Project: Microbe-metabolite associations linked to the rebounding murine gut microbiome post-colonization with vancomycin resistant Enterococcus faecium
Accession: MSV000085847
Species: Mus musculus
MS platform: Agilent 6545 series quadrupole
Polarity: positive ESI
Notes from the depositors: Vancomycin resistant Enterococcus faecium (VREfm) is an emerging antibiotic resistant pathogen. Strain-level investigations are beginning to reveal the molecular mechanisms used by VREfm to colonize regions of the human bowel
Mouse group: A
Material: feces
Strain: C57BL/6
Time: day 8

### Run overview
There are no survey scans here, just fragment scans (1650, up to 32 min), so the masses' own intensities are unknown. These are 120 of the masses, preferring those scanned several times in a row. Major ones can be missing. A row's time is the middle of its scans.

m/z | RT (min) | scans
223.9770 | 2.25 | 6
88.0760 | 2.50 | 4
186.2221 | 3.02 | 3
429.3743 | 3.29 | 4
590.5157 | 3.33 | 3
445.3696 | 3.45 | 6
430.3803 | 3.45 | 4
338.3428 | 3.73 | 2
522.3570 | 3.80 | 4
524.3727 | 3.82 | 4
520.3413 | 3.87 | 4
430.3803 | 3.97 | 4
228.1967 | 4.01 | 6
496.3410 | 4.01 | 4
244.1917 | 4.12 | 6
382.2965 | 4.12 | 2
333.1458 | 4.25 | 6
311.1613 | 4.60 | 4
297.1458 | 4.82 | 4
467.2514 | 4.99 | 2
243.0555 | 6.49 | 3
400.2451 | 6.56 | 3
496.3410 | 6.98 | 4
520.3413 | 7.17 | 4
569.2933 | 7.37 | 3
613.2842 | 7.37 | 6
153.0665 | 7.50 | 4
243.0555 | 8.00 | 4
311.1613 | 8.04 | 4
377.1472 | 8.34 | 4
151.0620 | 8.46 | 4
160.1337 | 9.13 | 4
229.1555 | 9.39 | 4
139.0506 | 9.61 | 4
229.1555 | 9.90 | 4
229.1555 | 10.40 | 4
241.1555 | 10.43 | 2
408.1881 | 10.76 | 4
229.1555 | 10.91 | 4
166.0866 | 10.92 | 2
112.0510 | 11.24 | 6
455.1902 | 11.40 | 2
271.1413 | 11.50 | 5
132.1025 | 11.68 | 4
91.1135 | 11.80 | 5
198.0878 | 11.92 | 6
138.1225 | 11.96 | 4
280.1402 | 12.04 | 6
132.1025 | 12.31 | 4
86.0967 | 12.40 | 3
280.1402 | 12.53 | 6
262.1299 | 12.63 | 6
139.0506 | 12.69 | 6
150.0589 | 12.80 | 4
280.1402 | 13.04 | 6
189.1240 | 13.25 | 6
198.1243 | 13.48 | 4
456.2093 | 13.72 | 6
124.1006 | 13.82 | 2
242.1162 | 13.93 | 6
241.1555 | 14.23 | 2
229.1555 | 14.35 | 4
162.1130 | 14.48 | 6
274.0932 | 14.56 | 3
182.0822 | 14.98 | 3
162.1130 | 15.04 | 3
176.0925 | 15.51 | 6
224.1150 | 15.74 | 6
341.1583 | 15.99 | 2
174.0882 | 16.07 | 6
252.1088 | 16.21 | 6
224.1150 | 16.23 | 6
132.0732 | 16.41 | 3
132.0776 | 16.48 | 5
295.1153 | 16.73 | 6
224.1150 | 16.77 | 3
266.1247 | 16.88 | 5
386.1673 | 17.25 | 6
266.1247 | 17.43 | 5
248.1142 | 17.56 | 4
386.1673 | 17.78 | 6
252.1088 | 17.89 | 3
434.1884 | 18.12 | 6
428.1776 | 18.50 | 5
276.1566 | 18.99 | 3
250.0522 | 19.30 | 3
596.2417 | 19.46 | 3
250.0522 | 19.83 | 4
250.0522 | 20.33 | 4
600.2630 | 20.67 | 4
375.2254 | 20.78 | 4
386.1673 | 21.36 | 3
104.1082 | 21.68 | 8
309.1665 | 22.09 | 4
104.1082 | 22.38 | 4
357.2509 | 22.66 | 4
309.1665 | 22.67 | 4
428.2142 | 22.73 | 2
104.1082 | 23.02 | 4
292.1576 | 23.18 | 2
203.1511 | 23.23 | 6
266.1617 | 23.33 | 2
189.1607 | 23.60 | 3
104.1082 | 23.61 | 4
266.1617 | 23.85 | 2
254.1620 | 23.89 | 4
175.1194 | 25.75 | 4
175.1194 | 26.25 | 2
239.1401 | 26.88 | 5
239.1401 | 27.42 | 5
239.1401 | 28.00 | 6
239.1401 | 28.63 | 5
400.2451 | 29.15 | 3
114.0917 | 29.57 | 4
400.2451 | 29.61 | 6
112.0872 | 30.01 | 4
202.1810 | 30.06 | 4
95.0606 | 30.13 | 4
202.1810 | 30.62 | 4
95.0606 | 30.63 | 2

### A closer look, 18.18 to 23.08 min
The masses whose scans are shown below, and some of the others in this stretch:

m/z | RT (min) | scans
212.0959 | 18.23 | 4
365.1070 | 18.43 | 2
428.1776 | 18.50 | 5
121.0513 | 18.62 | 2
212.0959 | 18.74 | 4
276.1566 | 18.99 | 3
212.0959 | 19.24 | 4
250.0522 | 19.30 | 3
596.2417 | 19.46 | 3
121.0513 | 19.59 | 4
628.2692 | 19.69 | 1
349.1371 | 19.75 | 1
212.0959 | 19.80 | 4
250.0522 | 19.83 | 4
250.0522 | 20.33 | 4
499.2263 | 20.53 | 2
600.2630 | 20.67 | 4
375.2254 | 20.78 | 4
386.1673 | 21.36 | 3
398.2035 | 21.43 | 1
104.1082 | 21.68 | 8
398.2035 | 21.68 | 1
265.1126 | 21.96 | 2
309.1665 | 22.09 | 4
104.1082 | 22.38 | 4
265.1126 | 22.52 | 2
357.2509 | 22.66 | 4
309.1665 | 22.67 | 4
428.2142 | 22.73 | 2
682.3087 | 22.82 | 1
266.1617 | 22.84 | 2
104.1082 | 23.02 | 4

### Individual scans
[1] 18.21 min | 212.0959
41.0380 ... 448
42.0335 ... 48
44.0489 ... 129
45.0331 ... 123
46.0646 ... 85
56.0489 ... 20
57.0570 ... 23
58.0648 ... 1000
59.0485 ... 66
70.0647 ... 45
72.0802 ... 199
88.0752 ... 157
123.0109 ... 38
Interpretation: [M]+ of C7H18NO4S, probably C[N+](C)(CCO)CCCS(=O)(=O)[O-]. Estimated probability 0.81. Likely class: Organic sulfonic acids and derivatives.
Candidates for C7H17NO4S [M]+, with the chance of each:
- C[N+](C)(CCO)CCCS(=O)(=O)[O-]: 0.81
- other: 0.19
Peaks:
- 88.0752: C4H10NO+ loss of C3H8O3S
- 72.0802: C4H10N+ loss of C3H8O4S
- 70.0647: C4H8N+
- 59.0485: C3H7O+ loss of C4H11NO3S
- 58.0648: C3H8N+ dimethyliminium
- 46.0646: C2H8N+ loss of C5H10O4S
- 45.0331: C2H5O+ loss of C5H13NO3S
- 44.0489: C2H6N+ loss of C5H12O4S
- 42.0335: C2H4N+
- 41.0380: C3H5+

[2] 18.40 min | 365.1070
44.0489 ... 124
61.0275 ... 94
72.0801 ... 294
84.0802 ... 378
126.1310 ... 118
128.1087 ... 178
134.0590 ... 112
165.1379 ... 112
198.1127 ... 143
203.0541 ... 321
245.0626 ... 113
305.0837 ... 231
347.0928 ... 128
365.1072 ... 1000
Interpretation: Mass differences fit C2H4O2 to 305.0837. By mass alone: 84.0802 C5H10N+.

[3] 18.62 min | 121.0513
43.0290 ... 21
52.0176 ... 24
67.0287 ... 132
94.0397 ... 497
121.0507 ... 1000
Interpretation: [M+H]+ of C5H4N4, probably Purine, c1ncc2nc[nH]c2n1. Estimated probability 0.86.
Candidates for C5H4N4 [M+H]+, with the chance of each:
- Purine, c1ncc2nc[nH]c2n1: 0.86
- other: 0.14
Peaks:
- 121.0507: C5H5N4+ precursor
- 94.0397: C4H4N3+ loss of HCN
- 67.0287: C3H3N2+ loss of C2H2N2
- 52.0176: C3H2N+ loss of C2H3N3

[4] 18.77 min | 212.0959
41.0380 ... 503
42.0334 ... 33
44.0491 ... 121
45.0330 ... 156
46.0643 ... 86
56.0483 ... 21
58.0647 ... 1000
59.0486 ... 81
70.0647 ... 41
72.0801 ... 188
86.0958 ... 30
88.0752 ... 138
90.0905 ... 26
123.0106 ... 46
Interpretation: [M]+ of C7H18NO4S, probably C[N+](C)(CCO)CCCS(=O)(=O)[O-]. Estimated probability 0.81. Likely class: Organic sulfonic acids and derivatives.
Candidates for C7H17NO4S [M]+, with the chance of each:
- C[N+](C)(CCO)CCCS(=O)(=O)[O-]: 0.81
- other: 0.19
Peaks:
- 123.0106: C3H7O3S+ loss of C4H11NO
- 88.0752: C4H10NO+ loss of C3H8O3S
- 72.0801: C4H10N+ loss of C3H8O4S
- 70.0647: C4H8N+
- 59.0486: C3H7O+ loss of C4H11NO3S
- 58.0647: C3H8N+ dimethyliminium
- 46.0643: C2H8N+ loss of C5H10O4S
- 45.0330: C2H5O+ loss of C5H13NO3S
- 44.0491: C2H6N+ loss of C5H12O4S
- 41.0380: C3H5+

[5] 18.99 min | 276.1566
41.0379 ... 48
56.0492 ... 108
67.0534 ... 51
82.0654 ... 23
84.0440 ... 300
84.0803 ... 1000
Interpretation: C11H22N3O5+; most likely C11H21N3O5 as [M+H]+. No structure assigned. Estimated probability 0.99. Likely class: Carboxylic acids and derivatives.
Candidates for C11H21N3O5 [M+H]+, with the chance of each:
- gamma-Glutamyllysine, NCCCCC(NC(=O)CCC(N)C(=O)O)C(=O)O: 0.34
- lysylglutamic acid, NCCCCC(N)C(=O)NC(CCC(=O)O)C(=O)O: 0.10
- H-Glu-Lys-OH, NCCCCC(NC(=O)C(N)CCC(=O)O)C(=O)O: 0.04
- NC(CCCCNC(=O)CCC(N)C(=O)O)C(=O)O: 0.04
- other: 0.48
Peaks:
- 84.0803: C5H10N+ loss of C6H12N2O5
- 84.0440: C4H6NO+ loss of C7H16N2O4
- 67.0534: C5H7+
- 56.0492: C3H6N+
- 41.0379: C3H5+

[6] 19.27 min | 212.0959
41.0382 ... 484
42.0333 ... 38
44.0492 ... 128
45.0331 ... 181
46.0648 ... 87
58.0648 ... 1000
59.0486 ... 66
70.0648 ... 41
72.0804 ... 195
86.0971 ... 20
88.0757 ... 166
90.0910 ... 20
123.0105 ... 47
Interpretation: [M]+ of C7H18NO4S, probably C[N+](C)(CCO)CCCS(=O)(=O)[O-]. Estimated probability 0.81. Likely class: Organic sulfonic acids and derivatives.
Candidates for C7H17NO4S [M]+, with the chance of each:
- C[N+](C)(CCO)CCCS(=O)(=O)[O-]: 0.81
- other: 0.19
Peaks:
- 123.0105: C3H7O3S+ loss of C4H11NO
- 88.0757: C4H10NO+ loss of C3H8O3S
- 72.0804: C4H10N+ loss of C3H8O4S
- 70.0648: C4H8N+
- 59.0486: C3H7O+ loss of C4H11NO3S
- 58.0648: C3H8N+ dimethyliminium
- 46.0648: C2H8N+ loss of C5H10O4S
- 45.0331: C2H5O+ loss of C5H13NO3S
- 44.0492: C2H6N+ loss of C5H12O4S
- 41.0382: C3H5+

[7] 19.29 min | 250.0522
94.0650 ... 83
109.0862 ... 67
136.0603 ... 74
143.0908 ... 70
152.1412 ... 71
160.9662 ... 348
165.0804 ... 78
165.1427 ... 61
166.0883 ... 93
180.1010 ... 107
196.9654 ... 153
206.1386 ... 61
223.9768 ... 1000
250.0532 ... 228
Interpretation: Likely inorganic or metal-containing ion. This scan alone may not settle the call. Estimated probability 0.78.

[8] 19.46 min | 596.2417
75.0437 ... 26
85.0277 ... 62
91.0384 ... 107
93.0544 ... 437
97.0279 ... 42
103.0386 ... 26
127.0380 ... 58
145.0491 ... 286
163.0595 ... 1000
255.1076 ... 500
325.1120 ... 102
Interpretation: C21H42NO18+; most likely C21H38O18 as [M+NH4]+. No structure assigned. Estimated probability 0.99. Likely class: Glycerolipids.
Peaks:
- 325.1120: C12H21O10+
- 255.1076: C9H19O8+
- 163.0595: C6H11O5+
- 145.0491: C6H9O4+
- 127.0380: C6H7O3+
- 97.0279: C5H5O2+
- 93.0544: C3H9O3+
- 91.0384: C3H7O3+
- 85.0277: C4H5O2+

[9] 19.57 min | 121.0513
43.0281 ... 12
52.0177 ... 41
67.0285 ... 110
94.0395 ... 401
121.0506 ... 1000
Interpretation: [M+H]+ of C5H4N4, probably Purine, c1ncc2nc[nH]c2n1. Estimated probability 0.86.
Candidates for C5H4N4 [M+H]+, with the chance of each:
- Purine, c1ncc2nc[nH]c2n1: 0.86
- other: 0.14
Peaks:
- 121.0506: C5H5N4+ precursor
- 94.0395: C4H4N3+ loss of HCN
- 67.0285: C3H3N2+ loss of C2H2N2
- 52.0177: C3H2N+ loss of C2H3N3

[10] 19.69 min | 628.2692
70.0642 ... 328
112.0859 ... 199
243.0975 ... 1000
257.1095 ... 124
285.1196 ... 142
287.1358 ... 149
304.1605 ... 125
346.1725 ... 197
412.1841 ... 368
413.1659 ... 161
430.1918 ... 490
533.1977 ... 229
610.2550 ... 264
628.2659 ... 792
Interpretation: Formula C31H36F3N7O2S ([M+H]+), rings plus double bonds: 16. No structure assigned.
Peaks:
- 628.2659: C31H37F3N7O2S+ precursor
- 610.2550: C31H35F3N7OS+ loss of H2O
- 533.1977: C30H28F3N4S+
- 430.1918: C26H25FN3O2+ loss of C5H12F2N4S
- 413.1659: C26H22FN2O2+
- 112.0859: C5H10N3+
- 70.0642: C4H8N+

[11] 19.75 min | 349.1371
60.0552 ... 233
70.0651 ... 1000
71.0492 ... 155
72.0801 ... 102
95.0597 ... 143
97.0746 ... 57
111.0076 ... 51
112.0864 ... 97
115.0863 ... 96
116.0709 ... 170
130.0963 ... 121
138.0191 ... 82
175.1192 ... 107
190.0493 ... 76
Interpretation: C12H21N4O8+; most likely C12H20N4O8 as [M+H]+. No structure assigned. Estimated probability 0.98.
Candidates for C12H20N4O8 [M+H]+, with the chance of each:
- N=C(N)NCCCC(NC(=O)C(O)(CC(=O)O)CC(=O)O)C(=O)O: 0.21
- N2-(2-Carboxymethyl-2-hydroxysuccinoyl)arginine, COC(=O)C(O)(CC(=O)O)C(=O)NC(CCCNC(=N)N)C(=O)O: 0.10
- NC(N)=NCCCC(N)C(=O)OC(=O)CC(O)(CC(=O)O)C(=O)O: 0.05
- other: 0.64
Peaks:
- 190.0493: C10H8NO3+
- 175.1192: C6H15N4O2+ loss of C6H6O6
- 138.0191: C6H4NO3+
- 116.0709: C5H10NO2+
- 115.0863: C5H11N2O+
- 112.0864: C5H10N3+
- 111.0076: C5H3O3+
- 95.0597: C5H7N2+
- 72.0801: C4H10N+
- 71.0492: C4H7O+
- 70.0651: C4H8N+

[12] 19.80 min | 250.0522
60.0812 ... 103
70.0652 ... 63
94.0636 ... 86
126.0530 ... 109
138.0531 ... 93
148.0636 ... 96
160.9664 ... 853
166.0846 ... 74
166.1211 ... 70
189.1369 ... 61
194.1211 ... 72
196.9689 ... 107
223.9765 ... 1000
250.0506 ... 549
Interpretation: Likely inorganic or metal-containing ion. This scan alone may not settle the call. Estimated probability 0.78.

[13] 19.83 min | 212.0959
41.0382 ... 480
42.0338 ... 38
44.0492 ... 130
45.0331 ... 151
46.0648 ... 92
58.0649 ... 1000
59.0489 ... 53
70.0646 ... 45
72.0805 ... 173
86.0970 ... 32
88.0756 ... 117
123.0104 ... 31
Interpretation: [M]+ of C7H18NO4S, probably C[N+](C)(CCO)CCCS(=O)(=O)[O-]. Estimated probability 0.81.
Candidates for C7H17NO4S [M]+, with the chance of each:
- C[N+](C)(CCO)CCCS(=O)(=O)[O-]: 0.81
- other: 0.19
Peaks:
- 88.0756: C4H10NO+ loss of C3H8O3S
- 72.0805: C4H10N+ loss of C3H8O4S
- 70.0646: C4H8N+
- 59.0489: C3H7O+ loss of C4H11NO3S
- 58.0649: C3H8N+ dimethyliminium
- 46.0648: C2H8N+ loss of C5H10O4S
- 45.0331: C2H5O+ loss of C5H13NO3S
- 44.0492: C2H6N+ loss of C5H12O4S
- 41.0382: C3H5+

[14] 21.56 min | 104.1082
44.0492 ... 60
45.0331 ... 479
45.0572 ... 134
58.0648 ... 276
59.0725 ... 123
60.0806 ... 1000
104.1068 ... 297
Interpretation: Ion formula C5H14NO+; adduct and structure open. Estimated probability 0.92.
Peaks:
- 104.1068: C5H14NO+ precursor
- 60.0806: C3H10N+ loss of C2H4O
- 58.0648: C3H8N+ loss of C2H6O
- 45.0331: C2H5O+ loss of C3H9N
- 44.0492: C2H6N+ loss of C3H8O

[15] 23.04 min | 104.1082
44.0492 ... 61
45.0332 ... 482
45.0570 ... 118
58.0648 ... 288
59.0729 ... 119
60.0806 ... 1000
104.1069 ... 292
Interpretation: Ion formula C5H14NO+; adduct and structure open. Estimated probability 0.92.
Peaks:
- 104.1069: C5H14NO+ precursor
- 60.0806: C3H10N+ loss of C2H4O
- 58.0648: C3H8N+ loss of C2H6O
- 45.0332: C2H5O+ loss of C3H9N
- 44.0492: C2H6N+ loss of C3H8O

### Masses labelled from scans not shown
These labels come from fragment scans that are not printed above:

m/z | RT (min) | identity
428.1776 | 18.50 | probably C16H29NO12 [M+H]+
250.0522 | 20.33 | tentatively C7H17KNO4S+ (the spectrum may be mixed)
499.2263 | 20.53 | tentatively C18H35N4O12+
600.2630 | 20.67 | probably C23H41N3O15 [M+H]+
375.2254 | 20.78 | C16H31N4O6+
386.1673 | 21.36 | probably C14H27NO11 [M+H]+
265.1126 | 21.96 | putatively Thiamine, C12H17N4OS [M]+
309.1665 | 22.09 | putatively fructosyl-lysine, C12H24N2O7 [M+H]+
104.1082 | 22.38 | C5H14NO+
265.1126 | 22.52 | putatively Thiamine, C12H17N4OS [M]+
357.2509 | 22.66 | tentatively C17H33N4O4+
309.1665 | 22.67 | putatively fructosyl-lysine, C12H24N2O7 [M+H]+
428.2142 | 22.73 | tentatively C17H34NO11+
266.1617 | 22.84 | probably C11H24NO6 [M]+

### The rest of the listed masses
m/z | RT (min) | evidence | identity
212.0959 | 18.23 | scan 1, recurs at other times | likely C[N+](C)(CCO)CCCS(=O)(=O)[O-], C7H18NO4S [M]+, usually a lab contaminant (perhaps background, or a peak's tail)
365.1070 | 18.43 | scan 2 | unlabelled
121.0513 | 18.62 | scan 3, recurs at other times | likely Purine, C5H4N4 [M+H]+ (perhaps background, or a peak's tail)
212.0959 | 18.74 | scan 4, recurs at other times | likely C[N+](C)(CCO)CCCS(=O)(=O)[O-], C7H18NO4S [M]+, usually a lab contaminant (perhaps background, or a peak's tail)
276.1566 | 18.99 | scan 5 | probably C11H21N3O5 [M+H]+
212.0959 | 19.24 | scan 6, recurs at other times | likely C[N+](C)(CCO)CCCS(=O)(=O)[O-], C7H18NO4S [M]+, usually a lab contaminant (perhaps background, or a peak's tail)
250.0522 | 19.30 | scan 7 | probably an inorganic or metal-containing ion
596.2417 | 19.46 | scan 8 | probably C21H38O18 [M+NH4]+
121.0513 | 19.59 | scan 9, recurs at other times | likely Purine, C5H4N4 [M+H]+ (perhaps background, or a peak's tail)
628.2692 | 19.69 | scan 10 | probably C31H36F3N7O2S [M+H]+
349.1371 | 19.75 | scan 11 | probably C12H20N4O8 [M+H]+
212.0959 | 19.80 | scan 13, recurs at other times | likely C[N+](C)(CCO)CCCS(=O)(=O)[O-], C7H18NO4S [M]+, usually a lab contaminant (perhaps background, or a peak's tail)
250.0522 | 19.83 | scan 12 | probably an inorganic or metal-containing ion
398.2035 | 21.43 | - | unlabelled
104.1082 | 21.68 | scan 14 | C5H14NO+
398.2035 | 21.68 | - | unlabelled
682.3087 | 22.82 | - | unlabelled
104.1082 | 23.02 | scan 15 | C5H14NO+